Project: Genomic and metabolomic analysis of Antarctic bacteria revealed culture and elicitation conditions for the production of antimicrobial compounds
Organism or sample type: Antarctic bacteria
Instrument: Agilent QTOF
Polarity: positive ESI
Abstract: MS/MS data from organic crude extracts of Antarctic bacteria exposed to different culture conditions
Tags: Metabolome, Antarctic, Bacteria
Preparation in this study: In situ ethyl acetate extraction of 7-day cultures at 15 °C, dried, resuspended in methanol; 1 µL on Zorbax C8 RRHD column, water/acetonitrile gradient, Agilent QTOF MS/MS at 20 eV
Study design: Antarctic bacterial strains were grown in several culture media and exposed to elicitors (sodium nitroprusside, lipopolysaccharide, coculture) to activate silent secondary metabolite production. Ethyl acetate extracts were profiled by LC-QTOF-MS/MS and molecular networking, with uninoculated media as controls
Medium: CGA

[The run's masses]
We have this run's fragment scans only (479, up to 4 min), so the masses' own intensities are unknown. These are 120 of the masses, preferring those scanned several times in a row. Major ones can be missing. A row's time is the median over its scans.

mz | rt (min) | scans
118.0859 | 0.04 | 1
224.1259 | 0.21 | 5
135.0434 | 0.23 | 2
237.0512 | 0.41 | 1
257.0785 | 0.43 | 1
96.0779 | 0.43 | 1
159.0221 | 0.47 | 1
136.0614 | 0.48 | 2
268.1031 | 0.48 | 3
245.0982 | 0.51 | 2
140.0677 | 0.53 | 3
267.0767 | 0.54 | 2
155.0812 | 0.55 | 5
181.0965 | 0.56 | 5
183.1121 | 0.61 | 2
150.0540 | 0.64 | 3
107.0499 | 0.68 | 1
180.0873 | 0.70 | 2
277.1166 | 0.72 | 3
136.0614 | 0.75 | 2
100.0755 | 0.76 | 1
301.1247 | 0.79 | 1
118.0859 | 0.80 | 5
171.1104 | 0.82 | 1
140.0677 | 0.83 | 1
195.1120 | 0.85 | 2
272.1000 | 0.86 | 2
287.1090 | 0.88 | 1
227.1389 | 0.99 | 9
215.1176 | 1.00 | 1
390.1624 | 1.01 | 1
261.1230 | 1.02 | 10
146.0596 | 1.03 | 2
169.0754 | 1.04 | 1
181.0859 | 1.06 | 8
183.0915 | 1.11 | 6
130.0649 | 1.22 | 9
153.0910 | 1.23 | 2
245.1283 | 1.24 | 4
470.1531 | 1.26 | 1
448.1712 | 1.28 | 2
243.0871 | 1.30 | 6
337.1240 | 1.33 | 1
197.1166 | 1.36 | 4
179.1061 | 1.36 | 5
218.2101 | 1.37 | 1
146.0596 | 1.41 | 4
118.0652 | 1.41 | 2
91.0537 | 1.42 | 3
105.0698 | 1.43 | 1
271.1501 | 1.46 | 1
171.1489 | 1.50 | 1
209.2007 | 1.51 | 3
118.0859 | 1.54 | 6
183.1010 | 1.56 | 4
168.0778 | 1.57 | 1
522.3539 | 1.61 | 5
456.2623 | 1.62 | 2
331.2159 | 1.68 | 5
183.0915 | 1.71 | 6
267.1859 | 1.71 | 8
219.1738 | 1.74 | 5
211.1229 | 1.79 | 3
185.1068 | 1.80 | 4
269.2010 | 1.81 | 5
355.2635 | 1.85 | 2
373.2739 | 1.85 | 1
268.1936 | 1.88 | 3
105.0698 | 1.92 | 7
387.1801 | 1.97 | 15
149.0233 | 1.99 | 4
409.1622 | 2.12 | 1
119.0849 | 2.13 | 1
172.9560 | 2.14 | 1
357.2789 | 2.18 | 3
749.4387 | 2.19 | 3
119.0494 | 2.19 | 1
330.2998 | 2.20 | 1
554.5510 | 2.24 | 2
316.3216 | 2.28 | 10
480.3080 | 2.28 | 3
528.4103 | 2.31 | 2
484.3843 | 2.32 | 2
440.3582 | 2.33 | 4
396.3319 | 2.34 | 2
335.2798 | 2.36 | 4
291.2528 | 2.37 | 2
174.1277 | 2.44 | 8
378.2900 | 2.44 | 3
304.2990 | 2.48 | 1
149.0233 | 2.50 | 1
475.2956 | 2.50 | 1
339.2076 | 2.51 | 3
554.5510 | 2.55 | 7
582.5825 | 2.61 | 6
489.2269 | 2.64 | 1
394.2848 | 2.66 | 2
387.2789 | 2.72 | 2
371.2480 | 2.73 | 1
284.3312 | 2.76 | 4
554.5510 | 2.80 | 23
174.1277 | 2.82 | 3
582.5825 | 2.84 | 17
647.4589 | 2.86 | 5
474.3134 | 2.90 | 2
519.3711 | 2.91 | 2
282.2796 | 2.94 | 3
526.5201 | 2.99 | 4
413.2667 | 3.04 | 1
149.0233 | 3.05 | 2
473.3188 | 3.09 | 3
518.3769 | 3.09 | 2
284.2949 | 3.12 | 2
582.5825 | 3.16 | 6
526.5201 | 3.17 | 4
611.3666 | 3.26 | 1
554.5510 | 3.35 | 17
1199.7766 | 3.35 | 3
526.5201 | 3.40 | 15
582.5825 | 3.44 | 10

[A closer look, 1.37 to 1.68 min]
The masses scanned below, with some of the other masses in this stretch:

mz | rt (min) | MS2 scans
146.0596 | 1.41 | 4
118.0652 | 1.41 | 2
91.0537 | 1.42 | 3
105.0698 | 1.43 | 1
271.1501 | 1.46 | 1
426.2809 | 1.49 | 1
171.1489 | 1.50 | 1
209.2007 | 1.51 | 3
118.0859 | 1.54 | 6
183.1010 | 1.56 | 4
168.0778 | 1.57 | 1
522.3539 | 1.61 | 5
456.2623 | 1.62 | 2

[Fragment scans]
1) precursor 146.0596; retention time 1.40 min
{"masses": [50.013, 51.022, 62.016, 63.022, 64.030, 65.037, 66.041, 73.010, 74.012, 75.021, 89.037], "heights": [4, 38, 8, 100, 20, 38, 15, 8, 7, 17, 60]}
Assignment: Composition C9H8NO+; not identified further. Confidence 1.00. Likely class: Indoles and derivatives.
Peak assignments:
  89.037 C7H5+ (loss of C2H3NO)
  65.037 C5H5+ (loss of C4H3NO)
  63.022 C5H3+ (loss of C4H5NO)
  51.022 C4H3+ (loss of C5H5NO)

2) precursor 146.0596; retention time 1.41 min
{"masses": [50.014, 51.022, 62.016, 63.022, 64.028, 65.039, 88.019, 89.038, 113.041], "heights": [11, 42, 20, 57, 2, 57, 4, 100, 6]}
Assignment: Composition C9H8NO+; not identified further. Confidence 1.00. Likely class: Indoles and derivatives.
Peak assignments:
  89.038 C7H5+ (loss of C2H3NO)
  65.039 C5H5+ (loss of C4H3NO)
  63.022 C5H3+ (loss of C4H5NO)
  51.022 C4H3+ (loss of C5H5NO)

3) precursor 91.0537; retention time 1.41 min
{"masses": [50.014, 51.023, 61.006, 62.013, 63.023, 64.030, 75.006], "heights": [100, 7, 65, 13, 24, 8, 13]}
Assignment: Best ion formula, uncertain: C7H7+. Confidence 0.83.
Peak assignments:
  63.023 C5H3+ (loss of C2H4)
  51.023 C4H3+ (loss of C3H4)

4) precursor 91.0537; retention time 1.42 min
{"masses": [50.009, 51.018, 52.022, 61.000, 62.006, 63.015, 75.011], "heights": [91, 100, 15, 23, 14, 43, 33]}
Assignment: Best ion formula, uncertain: C7H7+. This scan alone may not settle the call. Some main peaks are unassigned, so the spectrum may be mixed.

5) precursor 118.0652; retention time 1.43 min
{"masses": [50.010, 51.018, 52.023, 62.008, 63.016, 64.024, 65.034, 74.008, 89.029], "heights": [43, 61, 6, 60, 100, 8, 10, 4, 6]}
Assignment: Best ion formula, uncertain: C8H8N+. Some main peaks are unassigned, so the spectrum may be mixed.

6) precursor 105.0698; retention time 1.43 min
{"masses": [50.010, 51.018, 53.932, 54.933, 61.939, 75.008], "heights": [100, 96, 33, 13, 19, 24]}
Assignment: Composition C8H9+; not identified further. This scan alone may not settle the call. Some main peaks are unassigned, so the spectrum may be mixed.

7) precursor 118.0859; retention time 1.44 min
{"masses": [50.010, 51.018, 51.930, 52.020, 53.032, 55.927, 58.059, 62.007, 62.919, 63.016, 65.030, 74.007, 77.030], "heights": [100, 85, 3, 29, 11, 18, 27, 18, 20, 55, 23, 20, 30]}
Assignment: Composition C5H12NO2+; not identified further. This scan alone may not settle the call. Some main peaks are unassigned, so the spectrum may be mixed.

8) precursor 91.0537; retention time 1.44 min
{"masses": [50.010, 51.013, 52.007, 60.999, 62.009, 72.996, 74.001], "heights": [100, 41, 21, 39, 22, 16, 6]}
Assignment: Best ion formula, uncertain: C7H7+. This scan alone may not settle the call. Some main peaks are unassigned, so the spectrum may be mixed.

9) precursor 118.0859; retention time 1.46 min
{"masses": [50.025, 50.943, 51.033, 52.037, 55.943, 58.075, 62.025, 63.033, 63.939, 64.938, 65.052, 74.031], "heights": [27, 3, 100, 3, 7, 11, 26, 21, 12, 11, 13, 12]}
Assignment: Composition C5H12NO2+; not identified further. Some main peaks are unassigned, so the spectrum may be mixed.

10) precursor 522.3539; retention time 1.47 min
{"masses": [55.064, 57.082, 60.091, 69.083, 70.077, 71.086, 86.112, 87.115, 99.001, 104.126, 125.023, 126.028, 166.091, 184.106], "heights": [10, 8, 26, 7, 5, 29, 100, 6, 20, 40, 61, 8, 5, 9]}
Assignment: Composition C26H53NO7P+; not identified further. This scan alone may not settle the call. Some main peaks are unassigned, so the spectrum may be mixed.

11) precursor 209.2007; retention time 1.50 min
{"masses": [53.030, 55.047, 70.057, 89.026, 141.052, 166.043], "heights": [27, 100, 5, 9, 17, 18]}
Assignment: Best ion formula, uncertain: C13H25N2+. This scan alone may not settle the call. Some main peaks are unassigned, so the spectrum may be mixed.

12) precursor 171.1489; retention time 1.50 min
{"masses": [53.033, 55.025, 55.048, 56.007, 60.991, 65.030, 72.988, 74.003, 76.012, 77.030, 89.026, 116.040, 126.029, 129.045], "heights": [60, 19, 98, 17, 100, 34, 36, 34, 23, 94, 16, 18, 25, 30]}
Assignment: Composition C9H19N2O+; not identified further. This scan alone may not settle the call. Some main peaks are unassigned, so the spectrum may be mixed.

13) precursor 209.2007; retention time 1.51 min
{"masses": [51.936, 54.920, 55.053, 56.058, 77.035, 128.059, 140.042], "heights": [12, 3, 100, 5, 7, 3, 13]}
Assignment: Composition C13H25N2+; not identified further. This scan alone may not settle the call. Confidence 0.96.
Peak assignments:
  55.053 C4H7+

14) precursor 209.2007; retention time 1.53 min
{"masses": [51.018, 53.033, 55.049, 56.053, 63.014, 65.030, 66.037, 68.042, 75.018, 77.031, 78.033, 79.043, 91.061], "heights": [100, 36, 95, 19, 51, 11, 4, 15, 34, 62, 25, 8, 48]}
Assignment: Best ion formula, uncertain: C13H25N2+. This scan alone may not settle the call. Some main peaks are unassigned, so the spectrum may be mixed.

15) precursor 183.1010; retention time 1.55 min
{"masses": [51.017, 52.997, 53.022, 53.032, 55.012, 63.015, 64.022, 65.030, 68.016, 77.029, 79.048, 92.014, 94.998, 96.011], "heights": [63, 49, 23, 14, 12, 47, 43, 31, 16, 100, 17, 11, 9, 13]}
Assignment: Composition C10H15O3+; not identified further. This scan alone may not settle the call. Some main peaks are unassigned, so the spectrum may be mixed.

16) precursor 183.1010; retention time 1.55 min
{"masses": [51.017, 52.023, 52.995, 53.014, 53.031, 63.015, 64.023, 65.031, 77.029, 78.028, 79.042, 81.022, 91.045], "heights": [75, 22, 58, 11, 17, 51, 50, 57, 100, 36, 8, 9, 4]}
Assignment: Best ion formula, uncertain: C10H15O3+. This scan alone may not settle the call. Some main peaks are unassigned, so the spectrum may be mixed.

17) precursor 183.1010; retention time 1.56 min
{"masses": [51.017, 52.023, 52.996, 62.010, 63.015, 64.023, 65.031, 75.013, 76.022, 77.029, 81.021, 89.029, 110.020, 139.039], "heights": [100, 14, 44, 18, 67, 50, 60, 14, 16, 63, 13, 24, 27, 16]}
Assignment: Best ion formula, uncertain: C10H15O3+. This scan alone may not settle the call. Some main peaks are unassigned, so the spectrum may be mixed.

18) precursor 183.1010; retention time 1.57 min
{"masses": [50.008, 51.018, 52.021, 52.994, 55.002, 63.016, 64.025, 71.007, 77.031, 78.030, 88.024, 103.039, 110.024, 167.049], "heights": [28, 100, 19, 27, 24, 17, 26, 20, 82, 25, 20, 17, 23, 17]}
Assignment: Best ion formula, uncertain: C10H15O3+. Some main peaks are unassigned, so the spectrum may be mixed.

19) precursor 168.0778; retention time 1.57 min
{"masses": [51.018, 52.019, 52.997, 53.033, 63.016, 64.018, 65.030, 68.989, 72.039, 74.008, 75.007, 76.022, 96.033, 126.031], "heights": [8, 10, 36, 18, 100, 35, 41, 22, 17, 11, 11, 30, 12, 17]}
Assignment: Best ion formula, uncertain: C7H10N3O2+. This scan alone may not settle the call. Some main peaks are unassigned, so the spectrum may be mixed.

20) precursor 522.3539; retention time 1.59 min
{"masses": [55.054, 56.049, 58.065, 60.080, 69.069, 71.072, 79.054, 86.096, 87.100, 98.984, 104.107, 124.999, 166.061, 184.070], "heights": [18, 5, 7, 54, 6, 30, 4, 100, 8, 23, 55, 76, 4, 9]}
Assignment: Composition C26H53NO7P+; not identified further. Confidence 0.99. Likely class: Glycerophospholipids.
Peak assignments:
  166.061 C5H13NO3P+
  124.999 C2H6O4P+
  104.107 C5H14NO+
  98.984 H4O4P+
  86.096 C5H12N+
  69.069 C5H9+
  60.080 C3H10N+
  58.065 C3H8N+
  56.049 C3H6N+
  55.054 C4H7+

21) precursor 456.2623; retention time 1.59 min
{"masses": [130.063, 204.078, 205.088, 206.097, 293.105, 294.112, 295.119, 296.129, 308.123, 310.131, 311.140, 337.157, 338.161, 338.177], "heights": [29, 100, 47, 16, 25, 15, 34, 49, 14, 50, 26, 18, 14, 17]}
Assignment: No confident formula. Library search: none.

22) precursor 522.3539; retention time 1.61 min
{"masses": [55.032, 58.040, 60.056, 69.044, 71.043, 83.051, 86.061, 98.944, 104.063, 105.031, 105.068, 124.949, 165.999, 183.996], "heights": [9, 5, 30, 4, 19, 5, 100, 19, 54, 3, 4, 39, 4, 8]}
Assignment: Composition C26H53NO7P+; not identified further. Confidence 0.97. Likely class: Glycerophospholipids. This scan alone may not settle the call.
Peak assignments:
  86.061 C4H8NO+

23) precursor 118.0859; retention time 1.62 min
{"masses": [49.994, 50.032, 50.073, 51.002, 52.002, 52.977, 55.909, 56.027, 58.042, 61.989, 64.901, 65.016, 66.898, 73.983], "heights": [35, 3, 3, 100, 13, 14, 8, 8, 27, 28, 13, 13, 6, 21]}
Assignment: Composition C5H12NO2+; not identified further. This scan alone may not settle the call. Some main peaks are unassigned, so the spectrum may be mixed.

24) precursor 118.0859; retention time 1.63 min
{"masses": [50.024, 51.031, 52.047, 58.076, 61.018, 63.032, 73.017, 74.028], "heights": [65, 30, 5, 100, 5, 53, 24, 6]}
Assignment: Composition C5H12NO2+; not identified further. Confidence 0.96.

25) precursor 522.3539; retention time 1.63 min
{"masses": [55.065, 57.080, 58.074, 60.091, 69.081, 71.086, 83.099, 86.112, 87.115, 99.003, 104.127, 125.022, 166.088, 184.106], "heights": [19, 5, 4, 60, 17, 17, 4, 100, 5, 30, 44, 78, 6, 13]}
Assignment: Composition C26H53NO7P+; not identified further. This scan alone may not settle the call. Some main peaks are unassigned, so the spectrum may be mixed.

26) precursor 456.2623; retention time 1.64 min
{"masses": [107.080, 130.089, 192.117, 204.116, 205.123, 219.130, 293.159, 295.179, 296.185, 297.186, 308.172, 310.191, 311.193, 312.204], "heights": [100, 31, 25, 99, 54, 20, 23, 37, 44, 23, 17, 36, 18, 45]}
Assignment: Small ions: 107.080 C3H11N2O2+. No confident formula. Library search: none.

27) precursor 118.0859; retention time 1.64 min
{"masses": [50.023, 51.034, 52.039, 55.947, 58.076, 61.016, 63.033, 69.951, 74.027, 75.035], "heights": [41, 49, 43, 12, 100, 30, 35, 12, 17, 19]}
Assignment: Composition C5H12NO2+; not identified further.

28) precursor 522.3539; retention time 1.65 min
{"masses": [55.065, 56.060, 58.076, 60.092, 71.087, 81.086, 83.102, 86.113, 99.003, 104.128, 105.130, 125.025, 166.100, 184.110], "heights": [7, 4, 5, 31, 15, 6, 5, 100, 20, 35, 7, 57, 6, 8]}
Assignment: Composition C26H53NO7P+; not identified further. This scan alone may not settle the call. Some main peaks are unassigned, so the spectrum may be mixed.

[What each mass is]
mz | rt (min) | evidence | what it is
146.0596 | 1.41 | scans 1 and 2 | C9H8NO+
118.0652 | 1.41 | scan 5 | tentatively C8H8N+ (the spectrum may be mixed)
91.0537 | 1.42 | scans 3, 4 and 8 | tentatively C7H7+
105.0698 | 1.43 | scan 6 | probably C8H9+ (the spectrum may be mixed)
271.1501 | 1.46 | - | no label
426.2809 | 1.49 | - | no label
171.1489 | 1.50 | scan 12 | probably C9H19N2O+ (the spectrum may be mixed)
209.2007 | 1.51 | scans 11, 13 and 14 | tentatively C13H25N2+ (the spectrum may be mixed)
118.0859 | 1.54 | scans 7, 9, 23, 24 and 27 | probably C5H12NO2+ (the spectrum may be mixed)
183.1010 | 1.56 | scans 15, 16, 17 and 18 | probably C10H15O3+ (the spectrum may be mixed)
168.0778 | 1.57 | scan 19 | tentatively C7H10N3O2+ (the spectrum may be mixed)
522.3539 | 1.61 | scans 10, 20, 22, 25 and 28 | probably C26H53NO7P+ (the spectrum may be mixed)
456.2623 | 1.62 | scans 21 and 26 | no label